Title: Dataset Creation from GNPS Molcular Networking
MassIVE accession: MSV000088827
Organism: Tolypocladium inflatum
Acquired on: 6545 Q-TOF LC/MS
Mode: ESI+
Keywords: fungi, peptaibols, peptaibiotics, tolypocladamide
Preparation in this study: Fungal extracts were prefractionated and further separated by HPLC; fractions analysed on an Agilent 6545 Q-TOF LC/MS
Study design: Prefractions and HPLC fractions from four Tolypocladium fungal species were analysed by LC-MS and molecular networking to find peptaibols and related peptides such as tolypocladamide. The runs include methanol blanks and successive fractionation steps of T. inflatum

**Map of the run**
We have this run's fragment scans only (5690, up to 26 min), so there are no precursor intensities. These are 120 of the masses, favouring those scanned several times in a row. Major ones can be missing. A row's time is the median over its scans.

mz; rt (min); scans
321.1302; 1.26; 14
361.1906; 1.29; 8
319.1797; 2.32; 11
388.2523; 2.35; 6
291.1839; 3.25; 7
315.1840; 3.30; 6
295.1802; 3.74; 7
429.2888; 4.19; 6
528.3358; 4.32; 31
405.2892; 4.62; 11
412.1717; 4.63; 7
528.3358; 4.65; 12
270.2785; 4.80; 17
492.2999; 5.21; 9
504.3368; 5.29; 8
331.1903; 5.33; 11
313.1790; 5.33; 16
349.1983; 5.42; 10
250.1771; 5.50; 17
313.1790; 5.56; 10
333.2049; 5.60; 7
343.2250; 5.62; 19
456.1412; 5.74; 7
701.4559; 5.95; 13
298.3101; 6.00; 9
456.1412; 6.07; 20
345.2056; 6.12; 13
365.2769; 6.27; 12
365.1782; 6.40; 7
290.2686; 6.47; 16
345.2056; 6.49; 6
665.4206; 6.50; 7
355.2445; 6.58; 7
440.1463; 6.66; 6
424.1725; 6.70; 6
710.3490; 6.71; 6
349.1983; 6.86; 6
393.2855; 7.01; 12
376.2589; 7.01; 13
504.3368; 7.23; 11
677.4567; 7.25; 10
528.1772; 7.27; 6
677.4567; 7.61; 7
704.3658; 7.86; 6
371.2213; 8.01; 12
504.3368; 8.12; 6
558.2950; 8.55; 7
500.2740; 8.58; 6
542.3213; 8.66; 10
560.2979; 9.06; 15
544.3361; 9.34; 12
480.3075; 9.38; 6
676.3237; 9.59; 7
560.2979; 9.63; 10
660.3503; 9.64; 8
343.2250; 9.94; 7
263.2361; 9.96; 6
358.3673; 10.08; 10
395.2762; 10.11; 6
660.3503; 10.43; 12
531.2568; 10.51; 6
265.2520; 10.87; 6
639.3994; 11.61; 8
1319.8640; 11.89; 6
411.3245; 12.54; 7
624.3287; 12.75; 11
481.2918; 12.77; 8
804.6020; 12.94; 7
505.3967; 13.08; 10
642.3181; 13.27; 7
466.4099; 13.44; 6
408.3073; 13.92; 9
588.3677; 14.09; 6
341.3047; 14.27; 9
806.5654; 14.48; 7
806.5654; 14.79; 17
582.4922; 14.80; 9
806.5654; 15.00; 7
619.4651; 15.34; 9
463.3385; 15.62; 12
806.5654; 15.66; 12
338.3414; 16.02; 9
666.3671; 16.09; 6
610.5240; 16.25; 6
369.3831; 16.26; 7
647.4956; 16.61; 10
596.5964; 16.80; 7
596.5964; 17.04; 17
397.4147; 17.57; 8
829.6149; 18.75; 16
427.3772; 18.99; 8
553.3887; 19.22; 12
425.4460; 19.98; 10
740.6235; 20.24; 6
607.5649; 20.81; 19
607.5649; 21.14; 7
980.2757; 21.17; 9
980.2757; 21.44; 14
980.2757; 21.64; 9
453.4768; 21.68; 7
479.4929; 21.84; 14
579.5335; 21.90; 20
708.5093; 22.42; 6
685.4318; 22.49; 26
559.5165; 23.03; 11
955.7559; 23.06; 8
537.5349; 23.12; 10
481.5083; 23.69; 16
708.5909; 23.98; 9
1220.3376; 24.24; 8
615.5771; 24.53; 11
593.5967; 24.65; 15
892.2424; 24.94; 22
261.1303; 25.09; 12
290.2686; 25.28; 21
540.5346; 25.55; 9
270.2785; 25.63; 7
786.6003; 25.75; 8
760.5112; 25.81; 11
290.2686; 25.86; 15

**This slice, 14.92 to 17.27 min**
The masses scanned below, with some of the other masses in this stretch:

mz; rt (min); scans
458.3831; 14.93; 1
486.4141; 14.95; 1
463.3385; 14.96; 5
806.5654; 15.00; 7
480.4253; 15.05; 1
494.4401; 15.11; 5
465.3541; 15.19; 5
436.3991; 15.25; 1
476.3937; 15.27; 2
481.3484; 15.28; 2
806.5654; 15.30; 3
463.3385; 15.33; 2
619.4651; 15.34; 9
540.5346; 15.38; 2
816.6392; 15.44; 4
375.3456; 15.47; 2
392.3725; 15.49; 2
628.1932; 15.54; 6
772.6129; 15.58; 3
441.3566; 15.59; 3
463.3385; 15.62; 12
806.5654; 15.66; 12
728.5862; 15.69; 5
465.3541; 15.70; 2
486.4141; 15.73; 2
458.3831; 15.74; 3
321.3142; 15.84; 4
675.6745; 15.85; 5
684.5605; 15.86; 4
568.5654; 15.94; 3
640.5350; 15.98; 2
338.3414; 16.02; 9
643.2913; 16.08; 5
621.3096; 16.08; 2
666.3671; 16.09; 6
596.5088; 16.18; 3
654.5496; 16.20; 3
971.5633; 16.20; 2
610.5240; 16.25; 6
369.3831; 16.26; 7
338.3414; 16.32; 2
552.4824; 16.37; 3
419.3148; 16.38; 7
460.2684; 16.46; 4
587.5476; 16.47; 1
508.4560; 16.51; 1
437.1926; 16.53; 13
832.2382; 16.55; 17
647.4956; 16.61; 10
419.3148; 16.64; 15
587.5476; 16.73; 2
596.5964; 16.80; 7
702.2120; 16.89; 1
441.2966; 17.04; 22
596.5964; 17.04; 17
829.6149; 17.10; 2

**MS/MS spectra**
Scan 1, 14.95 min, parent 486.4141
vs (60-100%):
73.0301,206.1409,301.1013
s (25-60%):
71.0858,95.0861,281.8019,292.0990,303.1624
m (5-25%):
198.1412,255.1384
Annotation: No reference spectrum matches. Formula: undetermined. Fragments with one fitting formula: 95.0861 C7H11+, 71.0858 C5H11+.

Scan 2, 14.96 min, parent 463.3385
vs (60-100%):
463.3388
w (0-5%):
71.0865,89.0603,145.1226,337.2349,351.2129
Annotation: Likely formula C26H48O5 ([M+Na]+, ion C26H48NaO5+). Another ion of the same compound would help confirm this.
Assigned peaks: 71.0865 C5H11+ | 145.1226 C8H17O2+ | 337.2349 C18H34NaO4+ (C8H14O lost) | 463.3388 precursor

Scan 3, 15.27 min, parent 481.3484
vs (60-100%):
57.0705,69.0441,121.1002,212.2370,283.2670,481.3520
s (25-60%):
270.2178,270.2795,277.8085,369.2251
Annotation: Composition C26H50NaO6+; not identified further. Another ion of the same compound would help confirm this. Much of the strong signal is not assigned to this ion.

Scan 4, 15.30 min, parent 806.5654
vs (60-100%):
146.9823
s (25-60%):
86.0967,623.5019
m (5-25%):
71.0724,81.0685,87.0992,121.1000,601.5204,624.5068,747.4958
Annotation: Likely formula C44H82NO8P ([M+Na]+, ion C44H82NNaO8P+). Class: Glycerophospholipids.
Assigned peaks: 86.0967 C5H12N+ | 146.9823 C2H5NaO4P+ | 747.4958 C41H73NaO8P+ (C3H9N lost)

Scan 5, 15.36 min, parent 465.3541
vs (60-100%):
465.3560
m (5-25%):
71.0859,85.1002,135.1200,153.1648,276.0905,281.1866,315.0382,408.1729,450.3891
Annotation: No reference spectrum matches. Formula: undetermined. Fragments with one fitting formula: 71.0859 C5H11+.

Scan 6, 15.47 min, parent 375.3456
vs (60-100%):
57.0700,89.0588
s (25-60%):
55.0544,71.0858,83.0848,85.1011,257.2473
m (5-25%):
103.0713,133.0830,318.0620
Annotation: Likely formula C22H46O4 ([M+H]+, ion C22H47O4+). A better scan would help confirm this.
Ranked candidates for C22H46O4 [M+H]+: 2-[2-(2-hexadecoxyethoxy)ethoxy]ethanol, CCCCCCCCCCCCCCCCOCCOCCOCCO (0.33) | none of these (0.67)
Assigned peaks: 55.0544 C4H7+ | 57.0700 C4H9+ | 71.0858 C5H11+ | 83.0848 C6H11+ | 85.1011 C6H13+ | 257.2473 C16H33O2+ (C6H14O2 lost)

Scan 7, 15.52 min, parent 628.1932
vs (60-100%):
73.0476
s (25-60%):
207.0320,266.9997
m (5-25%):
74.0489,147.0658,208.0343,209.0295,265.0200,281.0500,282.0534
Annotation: Reads as siloxane background ion.

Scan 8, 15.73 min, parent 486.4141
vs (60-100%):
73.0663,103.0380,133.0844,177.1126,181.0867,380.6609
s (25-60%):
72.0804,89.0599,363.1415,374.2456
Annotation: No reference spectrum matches. Formula: undetermined. Fragments with one fitting formula: 89.0599 C4H9O2+, 72.0804 C4H10N+.

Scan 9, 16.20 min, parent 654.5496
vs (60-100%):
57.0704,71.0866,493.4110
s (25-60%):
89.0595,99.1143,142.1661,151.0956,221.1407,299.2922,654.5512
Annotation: Ion formula probably C35H76NO9+. A better scan would help confirm this.
Assigned peaks: 57.0704 C4H9+ | 71.0866 C5H11+ | 493.4110 C27H57O7+ (C8H19NO2 lost) | 654.5512 precursor

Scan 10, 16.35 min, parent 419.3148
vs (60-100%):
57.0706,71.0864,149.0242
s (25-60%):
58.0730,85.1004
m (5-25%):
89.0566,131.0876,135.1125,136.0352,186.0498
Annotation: Likely formula C26H42O4 ([M+H]+, ion C26H43O4+). Class: Benzene and substituted derivatives. A better scan would help confirm this.
Ranked candidates for C26H42O4 [M+H]+: Diisononyl phthalate, CC(C)CCCCCCOC(=O)c1ccccc1C(=O)OCCCCCCC(C)C (0.21) | Bis(3,5,5-trimethylhexyl) phthalate, CC(CCOC(=O)c1ccccc1C(=O)OCCC(C)CC(C)(C)C)CC(C)(C)C (0.12) | bis(4,6-dimethylheptyl) benzene-1,2-dicarboxylate, CC(C)CC(C)CCCOC(=O)c1ccccc1C(=O)OCCCC(C)CC(C)C (0.11) | CC(C)CCCCCCOC(=O)c1ccccc1C(=O)OCCC(C)CC(C)(C)C (0.08) | bis(4,5,5-trimethylhexyl) benzene-1,2-dicarboxylate, CC(CCCOC(=O)c1ccccc1C(=O)OCCCC(C)C(C)(C)C)C(C)(C)C (0.07) | none of these (0.41)
Assigned peaks: 57.0706 C4H9+ | 71.0864 C5H11+ | 85.1004 C6H13+ | 149.0242 C8H5O3+

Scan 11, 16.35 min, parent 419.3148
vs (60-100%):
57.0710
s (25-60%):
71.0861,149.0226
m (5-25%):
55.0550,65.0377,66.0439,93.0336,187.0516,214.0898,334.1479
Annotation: Likely formula C26H42O4 ([M+H]+, ion C26H43O4+). Class: Benzene and substituted derivatives. A better scan would help confirm this.
Ranked candidates for C26H42O4 [M+H]+: Diisononyl phthalate, CC(C)CCCCCCOC(=O)c1ccccc1C(=O)OCCCCCCC(C)C (0.10) | CC(C)CCCCCCCCOC(=O)c1ccccc1C(=O)OCCCCC(C)C (0.06) | CCCC(C)(C)CCCOC(=O)c1ccccc1C(=O)OCCCC(C)CC(C)C (0.04) | 2-(16-methylheptadecoxycarbonyl)benzoic acid, CC(C)CCCCCCCCCCCCCCCOC(=O)c1ccccc1C(=O)O (0.04) | Octyl decyl phthalate, CCCCCCCCCCOC(=O)c1ccccc1C(=O)OCCCCCCCC (0.04) | none of these (0.72)
Assigned peaks: 55.0550 C4H7+ | 57.0710 C4H9+ | 71.0861 C5H11+ | 93.0336 C6H5O+

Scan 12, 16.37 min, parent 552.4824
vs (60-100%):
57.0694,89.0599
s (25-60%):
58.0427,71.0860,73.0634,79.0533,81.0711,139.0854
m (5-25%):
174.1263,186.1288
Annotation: Likely formula C30H62O7 ([M+NH4]+, ion C30H66NO7+).
Ranked candidates for C30H62O7 [M+NH4]+: CCCCCCCCCCCCCCCCCCOCCOCCOCCOCCOCCOCCO (0.38) | CCCCCCCCCCOCCOCCOCCOCCOCCOCCOCCCCCCCC (0.04) | none of these (0.58)
Assigned peaks: 57.0694 C4H9+ | 71.0860 C5H11+ | 186.1288 C13H16N+

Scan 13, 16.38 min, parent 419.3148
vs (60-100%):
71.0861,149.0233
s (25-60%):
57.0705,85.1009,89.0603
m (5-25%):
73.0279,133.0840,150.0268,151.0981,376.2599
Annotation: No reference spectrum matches. Tentative formulas, best first: C26H43O4+ 0.86. Top candidate: [M+H]+ of C26H42O4. Under C26H43O4+: fragment formulas: 149.0233 C8H5O3+, 85.1009 C6H13+, 73.0279 C3H5O2+, 71.0861 C5H11+, 57.0705 C4H9+.

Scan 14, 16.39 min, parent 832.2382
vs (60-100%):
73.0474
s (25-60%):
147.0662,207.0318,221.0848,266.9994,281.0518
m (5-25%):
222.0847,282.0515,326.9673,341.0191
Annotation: Reads as siloxane background ion.

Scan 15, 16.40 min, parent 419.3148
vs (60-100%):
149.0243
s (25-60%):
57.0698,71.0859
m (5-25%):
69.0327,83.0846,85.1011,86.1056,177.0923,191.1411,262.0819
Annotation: Likely formula C26H42O4 ([M+H]+, ion C26H43O4+). Class: Benzene and substituted derivatives. A better scan would help confirm this.
Ranked candidates for C26H42O4 [M+H]+: Diisononyl phthalate, CC(C)CCCCCCOC(=O)c1ccccc1C(=O)OCCCCCCC(C)C (0.21) | Bis(3,5,5-trimethylhexyl) phthalate, CC(CCOC(=O)c1ccccc1C(=O)OCCC(C)CC(C)(C)C)CC(C)(C)C (0.12) | bis(4,6-dimethylheptyl) benzene-1,2-dicarboxylate, CC(C)CC(C)CCCOC(=O)c1ccccc1C(=O)OCCCC(C)CC(C)C (0.11) | CC(C)CCCCCCOC(=O)c1ccccc1C(=O)OCCC(C)CC(C)(C)C (0.08) | bis(4,5,5-trimethylhexyl) benzene-1,2-dicarboxylate, CC(CCCOC(=O)c1ccccc1C(=O)OCCCC(C)C(C)(C)C)C(C)(C)C (0.07) | none of these (0.41)
Assigned peaks: 57.0698 C4H9+ | 69.0327 C4H5O+ | 71.0859 C5H11+ | 85.1011 C6H13+ | 149.0243 C8H5O3+ | 177.0923 C11H13O2+

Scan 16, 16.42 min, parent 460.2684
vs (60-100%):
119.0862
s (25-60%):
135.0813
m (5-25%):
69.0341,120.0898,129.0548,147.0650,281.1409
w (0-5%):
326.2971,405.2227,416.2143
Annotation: Composition C26H38NO6+; not identified further. A better scan would help confirm this.
Assigned peaks: 69.0341 C4H5O+ | 119.0862 C9H11+ | 129.0548 C6H9O3+ | 135.0813 C9H11O+ | 147.0650 C6H11O4+

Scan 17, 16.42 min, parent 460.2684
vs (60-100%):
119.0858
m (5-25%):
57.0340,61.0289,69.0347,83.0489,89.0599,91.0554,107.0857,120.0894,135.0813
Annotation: Composition C26H38NO6+; not identified further. A better scan would help confirm this.
Assigned peaks: 57.0340 C3H5O+ | 61.0289 C2H5O2+ | 83.0489 C5H7O+ | 107.0857 C8H11+ | 119.0858 C9H11+ | 135.0813 C9H11O+

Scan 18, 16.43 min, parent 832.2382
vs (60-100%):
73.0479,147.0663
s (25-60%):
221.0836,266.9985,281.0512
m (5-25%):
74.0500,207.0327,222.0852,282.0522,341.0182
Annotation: Reads as siloxane background ion.

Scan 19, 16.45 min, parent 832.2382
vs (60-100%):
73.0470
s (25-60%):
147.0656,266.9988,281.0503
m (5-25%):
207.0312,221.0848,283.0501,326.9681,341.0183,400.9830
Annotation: Reads as siloxane background ion.

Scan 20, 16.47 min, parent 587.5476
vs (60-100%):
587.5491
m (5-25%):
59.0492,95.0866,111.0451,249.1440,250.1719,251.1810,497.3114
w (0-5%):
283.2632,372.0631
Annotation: Ion formula probably C36H72N2NaO2+. Another ion of the same compound would help confirm this.

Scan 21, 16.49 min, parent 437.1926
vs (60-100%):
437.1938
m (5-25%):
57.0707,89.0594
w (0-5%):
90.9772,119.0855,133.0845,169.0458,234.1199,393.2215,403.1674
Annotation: Ion formula probably C24H30NaO6+. A better scan would help confirm this.
Assigned peaks: 57.0707 C4H9+ | 119.0855 C9H11+ | 437.1938 precursor

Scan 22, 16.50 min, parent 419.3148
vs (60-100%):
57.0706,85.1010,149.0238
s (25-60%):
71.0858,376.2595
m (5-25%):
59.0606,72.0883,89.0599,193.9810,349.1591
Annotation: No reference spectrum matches. Tentative formulas, best first: C26H43O4+ 0.85. Top candidate: [M+H]+ of C26H42O4. Under C26H43O4+: assigned ions: 149.0238 C8H5O3+, 85.1010 C6H13+, 71.0858 C5H11+, 57.0706 C4H9+.

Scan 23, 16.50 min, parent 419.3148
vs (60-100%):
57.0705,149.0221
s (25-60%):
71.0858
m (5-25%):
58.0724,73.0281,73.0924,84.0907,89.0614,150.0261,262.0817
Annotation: Composition C26H43O4+; not identified further. Class: Benzene and substituted derivatives. A better scan would help confirm this.
Assigned peaks: 57.0705 C4H9+ | 71.0858 C5H11+ | 73.0281 C3H5O2+

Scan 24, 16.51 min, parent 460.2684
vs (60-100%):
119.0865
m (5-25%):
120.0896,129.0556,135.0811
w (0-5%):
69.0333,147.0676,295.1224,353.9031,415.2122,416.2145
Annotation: Ion formula probably C26H38NO6+. A better scan would help confirm this.
Assigned peaks: 119.0865 C9H11+ | 129.0556 C6H9O3+ | 135.0811 C9H11O+ | 415.2122 C24H31O6+ (C2H7N lost)

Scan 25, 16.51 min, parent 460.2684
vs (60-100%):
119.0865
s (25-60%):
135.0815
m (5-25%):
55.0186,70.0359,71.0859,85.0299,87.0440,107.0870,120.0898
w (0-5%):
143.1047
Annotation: Ion formula probably C26H38NO6+. A better scan would help confirm this.
Assigned peaks: 55.0186 C3H3O+ | 71.0859 C5H11+ | 87.0440 C4H7O2+ | 119.0865 C9H11+ | 135.0815 C9H11O+

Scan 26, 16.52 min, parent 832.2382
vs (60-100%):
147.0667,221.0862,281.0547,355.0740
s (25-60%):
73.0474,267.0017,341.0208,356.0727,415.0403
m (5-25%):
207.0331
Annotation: Reads as siloxane background ion.

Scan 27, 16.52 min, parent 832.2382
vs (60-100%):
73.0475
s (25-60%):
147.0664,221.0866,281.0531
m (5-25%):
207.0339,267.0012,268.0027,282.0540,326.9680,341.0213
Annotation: Reads as siloxane background ion.

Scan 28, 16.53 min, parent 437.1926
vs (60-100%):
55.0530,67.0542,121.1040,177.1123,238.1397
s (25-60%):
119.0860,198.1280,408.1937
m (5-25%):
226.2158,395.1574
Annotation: Ion formula probably C24H30NaO6+. A better scan would help confirm this.

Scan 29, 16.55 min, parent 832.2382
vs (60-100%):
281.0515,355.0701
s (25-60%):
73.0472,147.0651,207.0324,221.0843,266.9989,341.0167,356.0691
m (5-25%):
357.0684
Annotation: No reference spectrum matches. Formula: undetermined.

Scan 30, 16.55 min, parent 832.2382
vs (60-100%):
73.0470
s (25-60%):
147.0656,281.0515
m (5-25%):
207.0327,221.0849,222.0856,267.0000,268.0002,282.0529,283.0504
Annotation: Reads as siloxane background ion.

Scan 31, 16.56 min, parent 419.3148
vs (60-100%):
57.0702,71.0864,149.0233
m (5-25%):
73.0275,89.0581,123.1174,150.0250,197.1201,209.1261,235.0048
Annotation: Tentatively Diisononyl phthalate, CC(C)CCCCCCOC(=O)c1ccccc1C(=O)OCCCCCCC(C)C or a related isomer (C26H42O4, [M+H]+). Class: Benzene and substituted derivatives. A better scan would help confirm this.
Ranked candidates for C26H42O4 [M+H]+: Diisononyl phthalate, CC(C)CCCCCCOC(=O)c1ccccc1C(=O)OCCCCCCC(C)C (0.34) | Bis(3,5,5-trimethylhexyl) phthalate, CC(CCOC(=O)c1ccccc1C(=O)OCCC(C)CC(C)(C)C)CC(C)(C)C (0.08) | CC(C)CCCCCCCOC(=O)c1ccccc1C(=O)OCCCCCC(C)C (0.06) | Dinonyl phthalate, CCCCCCCCCOC(=O)c1ccccc1C(=O)OCCCCCCCCC (0.03) | bis(2,6-dimethylheptyl) benzene-1,2-dicarboxylate, CC(C)CCCC(C)COC(=O)c1ccccc1C(=O)OCC(C)CCCC(C)C (0.03) | none of these (0.46)
Assigned peaks: 57.0702 C4H9+ | 71.0864 C5H11+ | 123.1174 C9H15+ | 149.0233 C8H5O3+

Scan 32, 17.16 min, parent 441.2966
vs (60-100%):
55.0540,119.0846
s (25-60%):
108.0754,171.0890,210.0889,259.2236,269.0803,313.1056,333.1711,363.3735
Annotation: Ion formula probably C26H42NaO4+. A better scan would help confirm this.

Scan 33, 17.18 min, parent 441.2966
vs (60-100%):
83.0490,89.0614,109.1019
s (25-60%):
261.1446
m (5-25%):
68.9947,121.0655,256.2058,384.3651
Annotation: Likely formula C26H42O4 ([M+Na]+, ion C26H42NaO4+). Class: Benzene and substituted derivatives. A better scan would help confirm this.
Ranked candidates for C26H42O4 [M+Na]+: Diisononyl phthalate, CC(C)CCCCCCOC(=O)c1ccccc1C(=O)OCCCCCCC(C)C (0.24) | Bis(3,5,5-trimethylhexyl) phthalate, CC(CCOC(=O)c1ccccc1C(=O)OCCC(C)CC(C)(C)C)CC(C)(C)C (0.04) | CCCCC(CC)CCOC(=O)c1ccccc1C(=O)OCC(C)CCC(C)CC (0.04) | CCC(C)CCCCCOC(=O)c1ccccc1C(=O)OCC(C)CCC(C)CC (0.03) | 2-O-(6-methyloctyl) 1-O-nonyl benzene-1,2-dicarboxylate, CCCCCCCCCOC(=O)c1ccccc1C(=O)OCCCCCC(C)CC (0.03) | none of these (0.62)
Assigned peaks: 68.9947 CH2NaO2+ | 83.0490 C5H7O+ | 109.1019 C8H13+ | 121.0655 C8H9O+

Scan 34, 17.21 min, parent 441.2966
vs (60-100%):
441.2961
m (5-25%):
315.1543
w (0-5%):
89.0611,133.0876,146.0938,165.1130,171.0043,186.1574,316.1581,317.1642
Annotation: Composition C26H42NaO4+; not identified further. A better scan would help confirm this.

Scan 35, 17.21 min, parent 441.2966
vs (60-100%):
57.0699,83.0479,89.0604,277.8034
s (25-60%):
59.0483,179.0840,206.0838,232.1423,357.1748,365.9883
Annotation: Composition C26H42NaO4+; not identified further. A better scan would help confirm this.

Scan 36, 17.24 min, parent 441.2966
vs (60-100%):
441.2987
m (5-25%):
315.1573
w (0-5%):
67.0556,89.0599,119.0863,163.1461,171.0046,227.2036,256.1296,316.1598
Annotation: Likely formula C26H42O4 ([M+Na]+, ion C26H42NaO4+). Class: Benzene and substituted derivatives.
Assigned peaks: 119.0863 C9H11+ | 315.1573 C17H24NaO4+ (C9H18 lost) | 441.2987 precursor

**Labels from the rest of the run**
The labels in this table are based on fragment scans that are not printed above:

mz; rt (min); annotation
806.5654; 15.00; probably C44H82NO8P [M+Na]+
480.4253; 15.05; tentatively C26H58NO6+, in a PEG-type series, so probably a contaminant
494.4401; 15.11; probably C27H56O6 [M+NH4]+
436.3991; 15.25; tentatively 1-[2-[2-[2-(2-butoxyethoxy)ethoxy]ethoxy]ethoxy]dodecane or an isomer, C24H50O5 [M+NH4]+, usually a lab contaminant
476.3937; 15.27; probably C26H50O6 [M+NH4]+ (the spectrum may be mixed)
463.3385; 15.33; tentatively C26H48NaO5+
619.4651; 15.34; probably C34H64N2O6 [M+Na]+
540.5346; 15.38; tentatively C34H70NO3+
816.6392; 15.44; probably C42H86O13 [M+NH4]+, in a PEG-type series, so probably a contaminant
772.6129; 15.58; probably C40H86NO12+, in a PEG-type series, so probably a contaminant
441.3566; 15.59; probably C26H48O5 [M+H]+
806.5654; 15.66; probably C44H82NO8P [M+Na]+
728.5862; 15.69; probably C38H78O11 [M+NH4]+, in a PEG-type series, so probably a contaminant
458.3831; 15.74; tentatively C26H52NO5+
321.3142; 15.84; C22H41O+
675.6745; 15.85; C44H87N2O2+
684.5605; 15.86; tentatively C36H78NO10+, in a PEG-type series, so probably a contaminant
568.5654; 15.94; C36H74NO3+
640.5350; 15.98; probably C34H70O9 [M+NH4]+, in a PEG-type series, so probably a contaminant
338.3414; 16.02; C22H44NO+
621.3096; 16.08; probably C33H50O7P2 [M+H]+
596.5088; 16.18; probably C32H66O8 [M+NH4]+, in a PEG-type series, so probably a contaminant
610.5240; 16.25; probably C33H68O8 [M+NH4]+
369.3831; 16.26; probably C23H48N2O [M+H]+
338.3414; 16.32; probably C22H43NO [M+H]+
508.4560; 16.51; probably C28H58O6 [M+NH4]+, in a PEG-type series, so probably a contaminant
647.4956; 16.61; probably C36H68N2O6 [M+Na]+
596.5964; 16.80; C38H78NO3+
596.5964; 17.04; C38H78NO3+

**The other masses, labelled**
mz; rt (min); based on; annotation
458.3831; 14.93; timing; probably [M+NH4]+ of the molecule that gives 463.3385 (C26H48O5)
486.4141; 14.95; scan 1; unknown
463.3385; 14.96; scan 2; probably C26H48O5 [M+Na]+
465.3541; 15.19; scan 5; unknown
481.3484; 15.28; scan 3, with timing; probably [M+Na]+ of the molecule that gives 476.3937 (C26H50O6)
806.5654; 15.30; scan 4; probably C44H82NO8P [M+Na]+
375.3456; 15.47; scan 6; probably C22H46O4 [M+H]+
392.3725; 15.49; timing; probably [M+NH4]+ of the molecule that gives 375.3456 (C22H46O4)
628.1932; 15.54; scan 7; probably a siloxane background ion
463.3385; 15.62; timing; probably [M+Na]+ of the molecule that gives 441.3566 (C26H48O5)
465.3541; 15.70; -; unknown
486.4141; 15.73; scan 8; unknown
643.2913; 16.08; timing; probably [M+Na]+ of the molecule that gives 621.3096 (C33H50O7P2)
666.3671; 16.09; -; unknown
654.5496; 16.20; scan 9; tentatively C35H76NO9+
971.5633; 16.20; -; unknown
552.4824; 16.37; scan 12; probably C30H62O7 [M+NH4]+, in a PEG-type series, so probably a contaminant
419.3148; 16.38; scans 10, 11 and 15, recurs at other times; probably C26H42O4 [M+H]+ (perhaps background, or a peak's tail)
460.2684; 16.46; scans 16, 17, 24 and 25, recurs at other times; probably C26H38NO6+ (perhaps background, or a peak's tail)
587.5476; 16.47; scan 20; tentatively C36H72N2NaO2+
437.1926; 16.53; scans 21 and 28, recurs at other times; tentatively C24H30NaO6+ (perhaps background, or a peak's tail)
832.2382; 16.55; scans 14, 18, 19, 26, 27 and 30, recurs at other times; probably a siloxane background ion (perhaps background, or a peak's tail)
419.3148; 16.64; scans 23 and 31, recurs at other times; tentatively Diisononyl phthalate or an isomer, C26H42O4 [M+H]+, usually a lab contaminant (perhaps background, or a peak's tail)
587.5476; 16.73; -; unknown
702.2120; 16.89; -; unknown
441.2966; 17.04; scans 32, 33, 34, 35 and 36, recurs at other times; probably C26H42O4 [M+Na]+ (perhaps background, or a peak's tail)
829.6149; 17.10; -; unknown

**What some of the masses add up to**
- At 14.96 min, 2 masses probably come from one molecule, C26H48O5: 463.3385 [M+Na]+ and 458.3831 [M+NH4]+.
- At 15.27 min, 2 masses probably come from one molecule, C26H50O6: 476.3937 [M+NH4]+ and 481.3484 [M+Na]+.
- At 15.47 min, 2 masses probably come from one molecule, C22H46O4: 375.3456 [M+H]+ and 392.3725 [M+NH4]+.
- At 15.59 min, 2 masses probably come from one molecule, C26H48O5: 441.3566 [M+H]+ and 463.3385 [M+Na]+.
- At 16.08 min, 2 masses probably come from one molecule, C33H50O7P2: 621.3096 [M+H]+ and 643.2913 [M+Na]+.